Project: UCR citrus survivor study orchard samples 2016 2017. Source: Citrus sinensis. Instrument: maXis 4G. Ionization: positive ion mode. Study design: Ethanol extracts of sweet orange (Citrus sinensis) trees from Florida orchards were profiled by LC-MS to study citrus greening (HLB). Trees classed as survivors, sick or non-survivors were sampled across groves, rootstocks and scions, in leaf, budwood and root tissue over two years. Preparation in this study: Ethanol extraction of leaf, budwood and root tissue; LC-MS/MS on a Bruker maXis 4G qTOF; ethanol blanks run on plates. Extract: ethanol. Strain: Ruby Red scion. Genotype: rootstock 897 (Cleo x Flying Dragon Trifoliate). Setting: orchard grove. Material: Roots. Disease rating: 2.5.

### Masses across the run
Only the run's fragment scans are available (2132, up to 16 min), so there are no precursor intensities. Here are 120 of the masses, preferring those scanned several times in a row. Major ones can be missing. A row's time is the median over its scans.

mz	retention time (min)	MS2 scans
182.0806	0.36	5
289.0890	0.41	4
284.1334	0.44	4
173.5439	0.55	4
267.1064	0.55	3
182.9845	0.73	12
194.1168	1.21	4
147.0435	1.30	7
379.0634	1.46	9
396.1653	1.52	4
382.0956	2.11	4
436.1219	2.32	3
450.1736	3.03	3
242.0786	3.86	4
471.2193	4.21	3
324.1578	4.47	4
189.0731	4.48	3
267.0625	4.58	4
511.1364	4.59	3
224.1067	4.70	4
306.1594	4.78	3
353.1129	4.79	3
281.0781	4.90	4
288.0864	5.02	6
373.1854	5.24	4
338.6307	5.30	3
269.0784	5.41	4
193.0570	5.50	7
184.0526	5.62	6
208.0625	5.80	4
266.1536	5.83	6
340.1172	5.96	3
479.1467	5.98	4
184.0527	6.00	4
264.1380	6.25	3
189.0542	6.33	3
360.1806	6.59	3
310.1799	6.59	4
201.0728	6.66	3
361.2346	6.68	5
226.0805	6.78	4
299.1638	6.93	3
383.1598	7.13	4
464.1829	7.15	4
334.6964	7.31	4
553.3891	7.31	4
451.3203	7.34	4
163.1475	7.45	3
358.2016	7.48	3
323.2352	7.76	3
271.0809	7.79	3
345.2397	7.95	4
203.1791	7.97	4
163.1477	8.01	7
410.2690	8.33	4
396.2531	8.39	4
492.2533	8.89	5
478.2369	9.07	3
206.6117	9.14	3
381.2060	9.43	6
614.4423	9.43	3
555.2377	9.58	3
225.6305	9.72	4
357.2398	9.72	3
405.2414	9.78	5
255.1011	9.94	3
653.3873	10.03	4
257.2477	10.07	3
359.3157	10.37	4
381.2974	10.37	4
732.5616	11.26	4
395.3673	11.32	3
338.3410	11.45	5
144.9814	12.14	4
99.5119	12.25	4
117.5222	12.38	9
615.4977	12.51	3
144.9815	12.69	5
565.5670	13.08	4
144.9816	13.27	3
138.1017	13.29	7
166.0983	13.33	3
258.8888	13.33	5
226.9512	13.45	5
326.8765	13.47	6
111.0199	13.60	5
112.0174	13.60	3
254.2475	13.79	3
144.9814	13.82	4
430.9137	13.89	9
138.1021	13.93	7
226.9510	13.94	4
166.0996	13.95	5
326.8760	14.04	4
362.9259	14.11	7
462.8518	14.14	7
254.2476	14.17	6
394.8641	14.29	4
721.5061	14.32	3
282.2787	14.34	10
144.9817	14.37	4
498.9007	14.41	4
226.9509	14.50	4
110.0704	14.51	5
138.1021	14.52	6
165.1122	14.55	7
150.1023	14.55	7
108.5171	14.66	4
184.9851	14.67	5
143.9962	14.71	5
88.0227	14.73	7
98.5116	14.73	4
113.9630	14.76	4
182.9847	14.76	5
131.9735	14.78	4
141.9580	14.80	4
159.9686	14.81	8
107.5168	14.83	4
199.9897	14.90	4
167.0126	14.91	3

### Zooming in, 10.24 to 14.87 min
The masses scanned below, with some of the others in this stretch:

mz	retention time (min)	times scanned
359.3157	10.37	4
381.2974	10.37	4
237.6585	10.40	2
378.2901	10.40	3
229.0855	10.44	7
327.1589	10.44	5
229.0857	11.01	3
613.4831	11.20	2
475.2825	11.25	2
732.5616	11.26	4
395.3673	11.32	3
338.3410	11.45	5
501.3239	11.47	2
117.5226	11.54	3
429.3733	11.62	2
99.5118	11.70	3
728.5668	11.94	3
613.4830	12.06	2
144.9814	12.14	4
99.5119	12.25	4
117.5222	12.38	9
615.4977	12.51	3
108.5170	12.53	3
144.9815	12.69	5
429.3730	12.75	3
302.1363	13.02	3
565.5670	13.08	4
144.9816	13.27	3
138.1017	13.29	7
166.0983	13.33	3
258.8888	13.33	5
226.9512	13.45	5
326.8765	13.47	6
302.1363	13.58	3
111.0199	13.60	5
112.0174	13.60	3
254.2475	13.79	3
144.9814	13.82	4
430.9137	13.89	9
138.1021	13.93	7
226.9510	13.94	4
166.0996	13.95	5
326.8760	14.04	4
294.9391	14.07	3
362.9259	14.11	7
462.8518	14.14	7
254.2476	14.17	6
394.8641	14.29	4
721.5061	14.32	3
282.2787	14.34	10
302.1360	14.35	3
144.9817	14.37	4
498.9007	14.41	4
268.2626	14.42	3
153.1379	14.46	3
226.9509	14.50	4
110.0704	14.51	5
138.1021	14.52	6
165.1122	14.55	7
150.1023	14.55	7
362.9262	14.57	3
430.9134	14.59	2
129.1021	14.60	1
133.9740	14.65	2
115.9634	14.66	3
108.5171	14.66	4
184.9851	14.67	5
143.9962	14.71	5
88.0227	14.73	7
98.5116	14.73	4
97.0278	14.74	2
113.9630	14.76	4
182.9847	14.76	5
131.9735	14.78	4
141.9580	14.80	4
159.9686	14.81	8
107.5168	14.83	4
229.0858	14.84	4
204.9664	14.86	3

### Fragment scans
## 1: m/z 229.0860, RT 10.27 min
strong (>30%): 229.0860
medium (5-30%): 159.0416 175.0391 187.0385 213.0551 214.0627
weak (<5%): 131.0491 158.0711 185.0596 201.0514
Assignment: Ion formula C14H13O3+; adduct and structure open.
Fragment ions:
- 131.0491 C9H7O+ (C5H6O2 lost)
- 175.0391 C10H7O3+ (C4H6 lost)
- 185.0596 C12H9O2+ (C2H4O lost)
- 187.0385 C11H7O3+ (C3H6 lost)
- 213.0551 C13H9O3+ (CH4 lost)
- 229.0860 C14H13O3+ (precursor)

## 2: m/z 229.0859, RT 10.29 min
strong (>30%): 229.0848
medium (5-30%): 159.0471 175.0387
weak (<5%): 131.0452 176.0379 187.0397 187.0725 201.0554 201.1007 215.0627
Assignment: C14H13O3+; most likely C14H12O3 as [M+H]+. No structure assigned. Likely class: Coumarins and derivatives.
Fragment ions:
- 175.0387 C10H7O3+ (C4H6 lost)
- 201.0554 C12H9O3+ (C2H4 lost)
- 229.0848 C14H13O3+ (precursor)
Structure candidates for C14H12O3 [M+H]+, most likely first:
- angenomalin, C=C(C)C1Cc2c(ccc3ccc(=O)oc23)O1 15%
- 2-prop-1-en-2-yl-2,3-dihydrofuro[2,3-g]chromen-6-one, C=C(C)C1Cc2cc3oc(=O)ccc3cc2O1 3%
- something else 82%

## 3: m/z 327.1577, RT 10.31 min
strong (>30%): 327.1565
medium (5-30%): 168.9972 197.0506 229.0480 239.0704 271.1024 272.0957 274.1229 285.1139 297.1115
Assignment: Ion formula probably C20H23O4+. A better scan would help confirm this.

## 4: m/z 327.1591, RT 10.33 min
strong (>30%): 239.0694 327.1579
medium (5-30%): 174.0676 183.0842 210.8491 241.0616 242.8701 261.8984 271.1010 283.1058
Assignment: Ion formula probably C20H23O4+.

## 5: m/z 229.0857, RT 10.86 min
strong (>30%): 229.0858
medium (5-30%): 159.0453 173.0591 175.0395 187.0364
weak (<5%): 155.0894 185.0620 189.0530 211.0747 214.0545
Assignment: Ion formula C14H13O3+; adduct and structure open.
Fragment ions:
- 173.0591 C11H9O2+ (C3H4O lost)
- 175.0395 C10H7O3+ (C4H6 lost)
- 187.0364 C11H7O3+ (C3H6 lost)
- 189.0530 C11H9O3+ (C3H4 lost)
- 211.0747 C14H11O2+ (H2O lost)
- 229.0858 C14H13O3+ (precursor)

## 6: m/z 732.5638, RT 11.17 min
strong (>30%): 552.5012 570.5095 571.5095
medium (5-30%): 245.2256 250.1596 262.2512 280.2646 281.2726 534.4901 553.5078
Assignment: C40H78NO10+; most likely C40H77NO10 as [M+H]+. No structure assigned. Likely class: Sphingolipids.
Fragment ions:
- 245.2256 C18H29+
- 250.1596 C18H20N+
- 262.2512 C18H32N+
- 534.4901 C34H64NO3+ (C6H14O7 lost)
- 570.5095 C34H68NO5+ (C6H10O5 lost)
- 571.5095 C38H67O3+

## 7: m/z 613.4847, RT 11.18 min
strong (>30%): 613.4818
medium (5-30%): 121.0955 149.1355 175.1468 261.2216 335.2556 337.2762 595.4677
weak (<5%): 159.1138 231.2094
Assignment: C39H65O5+; most likely C39H64O5 as [M+H]+. No structure assigned. Likely class: Glycerolipids.
Fragment ions:
- 175.1468 C13H19+
- 231.2094 C17H27+
- 261.2216 C18H29O+
- 335.2556 C21H35O3+
- 595.4677 C39H63O4+ (H2O lost)
- 613.4818 C39H65O5+ (precursor)

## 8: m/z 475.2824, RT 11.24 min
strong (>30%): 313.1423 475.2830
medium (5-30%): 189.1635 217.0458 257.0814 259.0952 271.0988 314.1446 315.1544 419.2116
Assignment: Ranked ion formulas (unconfirmed): C23H43N2O6S+ 0.10. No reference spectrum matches.

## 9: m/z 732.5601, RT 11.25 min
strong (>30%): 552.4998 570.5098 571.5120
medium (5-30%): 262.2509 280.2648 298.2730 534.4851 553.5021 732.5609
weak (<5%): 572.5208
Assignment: C40H78NO10+; most likely C40H77NO10 as [M+H]+. No structure assigned. Likely class: Sphingolipids.
Fragment ions:
- 262.2509 C18H32N+
- 298.2730 C18H36NO2+
- 534.4851 C34H64NO3+ (C6H14O7 lost)
- 552.4998 C34H66NO4+ (C6H12O6 lost)
- 570.5098 C34H68NO5+ (C6H10O5 lost)
- 572.5208 C34H70NO5+ (C6H8O5 lost)
- 732.5609 C40H78NO10+ (precursor)

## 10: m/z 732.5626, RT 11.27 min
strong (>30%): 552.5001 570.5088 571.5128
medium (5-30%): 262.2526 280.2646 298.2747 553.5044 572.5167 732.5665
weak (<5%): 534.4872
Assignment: C40H78NO10+; most likely C40H77NO10 as [M+H]+. No structure assigned. Likely class: Sphingolipids.
Fragment ions:
- 262.2526 C18H32N+
- 280.2646 C18H34NO+
- 298.2747 C18H36NO2+
- 534.4872 C34H64NO3+ (C6H14O7 lost)
- 552.5001 C34H66NO4+ (C6H12O6 lost)
- 570.5088 C34H68NO5+ (C6H10O5 lost)
- 732.5665 C40H78NO10+ (precursor)

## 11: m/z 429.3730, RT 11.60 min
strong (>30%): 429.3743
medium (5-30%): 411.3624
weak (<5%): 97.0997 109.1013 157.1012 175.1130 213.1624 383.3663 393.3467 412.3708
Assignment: Ion formula C29H49O2+; adduct and structure open.
Fragment ions:
- 97.0997 C7H13+
- 109.1013 C8H13+
- 157.1012 C12H13+
- 213.1624 C16H21+
- 383.3663 C28H47+ (CH2O2 lost)
- 393.3467 C29H45+ (2 H2O lost)
- 411.3624 C29H47O+ (H2O lost)
- 429.3743 C29H49O2+ (precursor)

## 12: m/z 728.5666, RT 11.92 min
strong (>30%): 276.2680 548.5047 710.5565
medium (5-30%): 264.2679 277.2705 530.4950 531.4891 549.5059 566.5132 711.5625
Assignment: Lipid HexCer 35:2;O3 (C41H77NO9, [M+H]+); chains and positions are not fixed.
Fragment ions:
- 264.2679 C18H34N+
- 276.2680 C19H34N+
- 530.4950 C35H64NO2+ (C6H14O7 lost)
- 531.4891 C39H63+
- 548.5047 C35H66NO3+ (C6H12O6 lost)
- 566.5132 C35H68NO4+ (C6H10O5 lost)
- 710.5565 C41H76NO8+ (H2O lost)

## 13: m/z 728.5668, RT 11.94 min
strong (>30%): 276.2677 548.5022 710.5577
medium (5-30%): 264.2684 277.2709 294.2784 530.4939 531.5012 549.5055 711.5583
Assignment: Lipid HexCer 35:2;O3 (C41H77NO9, [M+H]+); chains and positions are not fixed.
Fragment ions:
- 264.2684 C18H34N+
- 276.2677 C19H34N+
- 294.2784 C19H36NO+
- 530.4939 C35H64NO2+ (C6H14O7 lost)
- 548.5022 C35H66NO3+ (C6H12O6 lost)
- 710.5577 C41H76NO8+ (H2O lost)

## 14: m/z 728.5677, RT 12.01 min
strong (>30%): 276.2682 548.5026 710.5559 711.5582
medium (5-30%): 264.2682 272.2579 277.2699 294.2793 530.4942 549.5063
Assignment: Lipid HexCer 35:2;O3 (C41H77NO9, [M+H]+); chains and positions are not fixed.
Fragment ions:
- 264.2682 C18H34N+
- 272.2579 C16H34NO2+
- 276.2682 C19H34N+
- 294.2793 C19H36NO+
- 530.4942 C35H64NO2+ (C6H14O7 lost)
- 548.5026 C35H66NO3+ (C6H12O6 lost)
- 710.5559 C41H76NO8+ (H2O lost)

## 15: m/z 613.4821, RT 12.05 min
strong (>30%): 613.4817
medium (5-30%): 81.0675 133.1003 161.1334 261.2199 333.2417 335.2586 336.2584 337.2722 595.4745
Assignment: C39H65O5+; most likely C39H64O5 as [M+H]+. No structure assigned. Likely class: Glycerolipids.
Fragment ions:
- 133.1003 C10H13+
- 261.2199 C18H29O+
- 333.2417 C21H33O3+
- 335.2586 C21H35O3+
- 337.2722 C21H37O3+
- 613.4817 C39H65O5+ (precursor)

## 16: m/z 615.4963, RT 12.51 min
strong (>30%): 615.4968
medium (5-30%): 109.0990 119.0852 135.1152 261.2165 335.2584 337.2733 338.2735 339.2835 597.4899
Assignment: Ion formula probably C39H67O5+.
Fragment ions:
- 119.0852 C9H11+
- 135.1152 C10H15+
- 335.2584 C21H35O3+
- 337.2733 C21H37O3+
- 597.4899 C39H65O4+ (H2O lost)
- 615.4968 C39H67O5+ (precursor)

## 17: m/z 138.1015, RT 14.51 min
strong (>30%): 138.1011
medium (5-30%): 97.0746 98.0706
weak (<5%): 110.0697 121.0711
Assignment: Ion formula C7H12N3+; adduct and structure open.
Fragment ions:
- 97.0746 C5H9N2+ (C2H3N lost)
- 98.0706 C4H8N3+ (C3H4 lost)
- 110.0697 C5H8N3+ (C2H4 lost)
- 138.1011 C7H12N3+ (precursor)

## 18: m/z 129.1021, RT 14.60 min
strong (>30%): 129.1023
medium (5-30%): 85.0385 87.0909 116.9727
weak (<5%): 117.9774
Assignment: C6H13N2O+; most likely C6H12N2O as [M+H]+. No structure assigned.
Fragment ions:
- 85.0385 C3H5N2O+ (C3H8 lost)
- 87.0909 C4H11N2+ (C2H2O lost)
- 129.1023 C6H13N2O+ (precursor)
Structure candidates for C6H12N2O [M+H]+, most likely first:
- 1-Acetylpiperazine, CC(=O)N1CCNCC1 13%
- something else 87%

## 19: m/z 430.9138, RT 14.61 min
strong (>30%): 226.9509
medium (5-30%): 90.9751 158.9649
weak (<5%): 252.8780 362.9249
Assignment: Reads as salt cluster ion.

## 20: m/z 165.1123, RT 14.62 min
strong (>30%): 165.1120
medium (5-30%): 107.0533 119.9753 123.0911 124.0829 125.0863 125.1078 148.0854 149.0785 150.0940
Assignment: Ion formula probably C8H13N4+. A better scan would help confirm this.

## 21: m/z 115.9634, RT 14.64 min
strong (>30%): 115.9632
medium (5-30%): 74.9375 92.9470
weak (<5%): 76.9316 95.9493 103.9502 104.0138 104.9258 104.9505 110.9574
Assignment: Reads as inorganic or metal-containing ion. A better scan would help confirm this.

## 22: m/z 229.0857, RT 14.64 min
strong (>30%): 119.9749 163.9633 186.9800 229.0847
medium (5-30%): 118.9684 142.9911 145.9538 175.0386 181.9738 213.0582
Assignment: C14H13O3+; most likely C14H12O3 as [M+H]+. No structure assigned. Much of the strong signal is not assigned to this ion.

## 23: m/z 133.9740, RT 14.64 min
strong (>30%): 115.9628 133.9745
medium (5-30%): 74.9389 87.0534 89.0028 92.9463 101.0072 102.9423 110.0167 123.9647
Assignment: Reads as inorganic or metal-containing ion.

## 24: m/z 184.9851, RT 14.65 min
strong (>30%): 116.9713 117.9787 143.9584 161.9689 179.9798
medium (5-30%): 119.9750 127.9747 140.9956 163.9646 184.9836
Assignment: Reads as inorganic or metal-containing ion.

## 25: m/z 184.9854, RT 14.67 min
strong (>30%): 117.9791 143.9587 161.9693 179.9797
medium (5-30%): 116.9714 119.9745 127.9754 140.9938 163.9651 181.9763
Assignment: Reads as inorganic or metal-containing ion.

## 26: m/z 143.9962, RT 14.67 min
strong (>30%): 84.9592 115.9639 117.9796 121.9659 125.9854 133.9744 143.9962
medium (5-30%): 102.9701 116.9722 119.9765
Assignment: Reads as inorganic or metal-containing ion.

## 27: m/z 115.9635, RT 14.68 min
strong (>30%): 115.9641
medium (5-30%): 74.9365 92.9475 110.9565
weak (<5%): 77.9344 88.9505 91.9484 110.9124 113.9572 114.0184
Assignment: Reads as nickel adduct ion (NiC2H4NO+).

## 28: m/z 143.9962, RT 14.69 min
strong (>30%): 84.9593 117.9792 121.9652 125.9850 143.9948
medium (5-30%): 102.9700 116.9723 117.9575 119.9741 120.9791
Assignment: Reads as inorganic or metal-containing ion.

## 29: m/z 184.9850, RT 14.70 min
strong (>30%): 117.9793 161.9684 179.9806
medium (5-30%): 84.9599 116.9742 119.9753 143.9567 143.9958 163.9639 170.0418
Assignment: Reads as inorganic or metal-containing ion.

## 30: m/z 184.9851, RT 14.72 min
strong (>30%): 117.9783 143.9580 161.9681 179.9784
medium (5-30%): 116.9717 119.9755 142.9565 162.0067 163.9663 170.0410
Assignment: Reads as inorganic or metal-containing ion.

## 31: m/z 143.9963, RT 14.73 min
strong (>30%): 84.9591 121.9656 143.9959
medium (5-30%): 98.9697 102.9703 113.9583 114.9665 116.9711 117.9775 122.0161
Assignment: Reads as inorganic or metal-containing ion.

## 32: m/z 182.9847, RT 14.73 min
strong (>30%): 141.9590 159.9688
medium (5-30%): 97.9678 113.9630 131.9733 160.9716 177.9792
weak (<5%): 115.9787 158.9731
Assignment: Reads as inorganic or metal-containing ion.

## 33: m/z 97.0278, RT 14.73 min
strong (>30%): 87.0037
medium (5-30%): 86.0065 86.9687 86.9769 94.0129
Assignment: Ion formula probably C5H5O2+. A better scan would help confirm this. Much of the strong signal is not assigned to this ion.

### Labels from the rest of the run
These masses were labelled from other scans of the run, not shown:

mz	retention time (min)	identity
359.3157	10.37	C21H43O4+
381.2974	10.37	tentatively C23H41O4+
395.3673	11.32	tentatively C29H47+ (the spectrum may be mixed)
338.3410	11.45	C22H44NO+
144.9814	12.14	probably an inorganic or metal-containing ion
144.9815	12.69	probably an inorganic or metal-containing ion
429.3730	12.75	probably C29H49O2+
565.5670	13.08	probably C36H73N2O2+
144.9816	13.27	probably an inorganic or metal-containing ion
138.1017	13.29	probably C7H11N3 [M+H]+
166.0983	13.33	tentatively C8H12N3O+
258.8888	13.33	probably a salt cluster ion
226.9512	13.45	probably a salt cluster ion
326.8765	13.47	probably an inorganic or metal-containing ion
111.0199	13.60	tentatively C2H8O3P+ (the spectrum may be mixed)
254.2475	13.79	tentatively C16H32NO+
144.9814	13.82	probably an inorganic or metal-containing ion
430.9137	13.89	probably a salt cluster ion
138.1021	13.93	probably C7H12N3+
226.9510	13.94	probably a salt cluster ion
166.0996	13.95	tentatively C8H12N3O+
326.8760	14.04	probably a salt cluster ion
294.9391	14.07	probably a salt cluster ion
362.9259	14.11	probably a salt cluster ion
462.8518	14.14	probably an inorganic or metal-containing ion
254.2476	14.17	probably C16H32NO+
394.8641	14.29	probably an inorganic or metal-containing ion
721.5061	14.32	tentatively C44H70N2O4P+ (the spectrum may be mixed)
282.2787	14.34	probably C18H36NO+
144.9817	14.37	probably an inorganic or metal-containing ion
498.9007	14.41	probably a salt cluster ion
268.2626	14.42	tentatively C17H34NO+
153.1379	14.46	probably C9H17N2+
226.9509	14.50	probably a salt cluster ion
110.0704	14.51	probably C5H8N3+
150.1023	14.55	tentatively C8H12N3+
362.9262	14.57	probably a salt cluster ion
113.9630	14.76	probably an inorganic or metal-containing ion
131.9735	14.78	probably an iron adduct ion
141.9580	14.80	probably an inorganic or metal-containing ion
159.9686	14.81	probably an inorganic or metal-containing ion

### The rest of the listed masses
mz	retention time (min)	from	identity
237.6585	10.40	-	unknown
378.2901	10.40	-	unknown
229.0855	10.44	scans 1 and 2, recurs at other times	probably C14H12O3 [M+H]+ (perhaps background, or a peak's tail)
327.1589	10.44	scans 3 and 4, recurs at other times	tentatively C20H23O4+ (perhaps background, or a peak's tail)
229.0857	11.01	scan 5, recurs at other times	C14H13O3+ (perhaps background, or a peak's tail)
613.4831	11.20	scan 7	probably C39H64O5 [M+H]+
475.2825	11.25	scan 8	unknown
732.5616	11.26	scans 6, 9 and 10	probably C40H77NO10 [M+H]+
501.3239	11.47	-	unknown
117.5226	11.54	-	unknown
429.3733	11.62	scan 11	C29H49O2+
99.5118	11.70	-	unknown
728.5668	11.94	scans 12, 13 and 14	HexCer 35:2;O3, C41H77NO9 [M+H]+
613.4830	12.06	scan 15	probably C39H64O5 [M+H]+
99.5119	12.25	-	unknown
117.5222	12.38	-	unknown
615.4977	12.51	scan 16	tentatively C39H67O5+
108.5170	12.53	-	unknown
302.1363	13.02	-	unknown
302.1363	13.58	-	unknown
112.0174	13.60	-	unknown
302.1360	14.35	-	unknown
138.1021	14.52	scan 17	C7H12N3+
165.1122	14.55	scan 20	tentatively C8H13N4+
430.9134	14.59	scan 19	probably a salt cluster ion
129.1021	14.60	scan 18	probably C6H12N2O [M+H]+
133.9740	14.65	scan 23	probably an inorganic or metal-containing ion
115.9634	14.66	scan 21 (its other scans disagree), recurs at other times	probably an inorganic or metal-containing ion (perhaps background, or a peak's tail)
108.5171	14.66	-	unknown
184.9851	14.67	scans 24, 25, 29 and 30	probably an inorganic or metal-containing ion
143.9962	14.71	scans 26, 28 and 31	probably an inorganic or metal-containing ion
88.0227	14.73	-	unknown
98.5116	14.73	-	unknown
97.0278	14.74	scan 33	tentatively C5H5O2+ (the spectrum may be mixed)
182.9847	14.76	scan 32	probably an inorganic or metal-containing ion
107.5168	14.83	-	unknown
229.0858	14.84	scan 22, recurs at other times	probably C14H12O3 [M+H]+ (the spectrum may be mixed) (perhaps background, or a peak's tail)
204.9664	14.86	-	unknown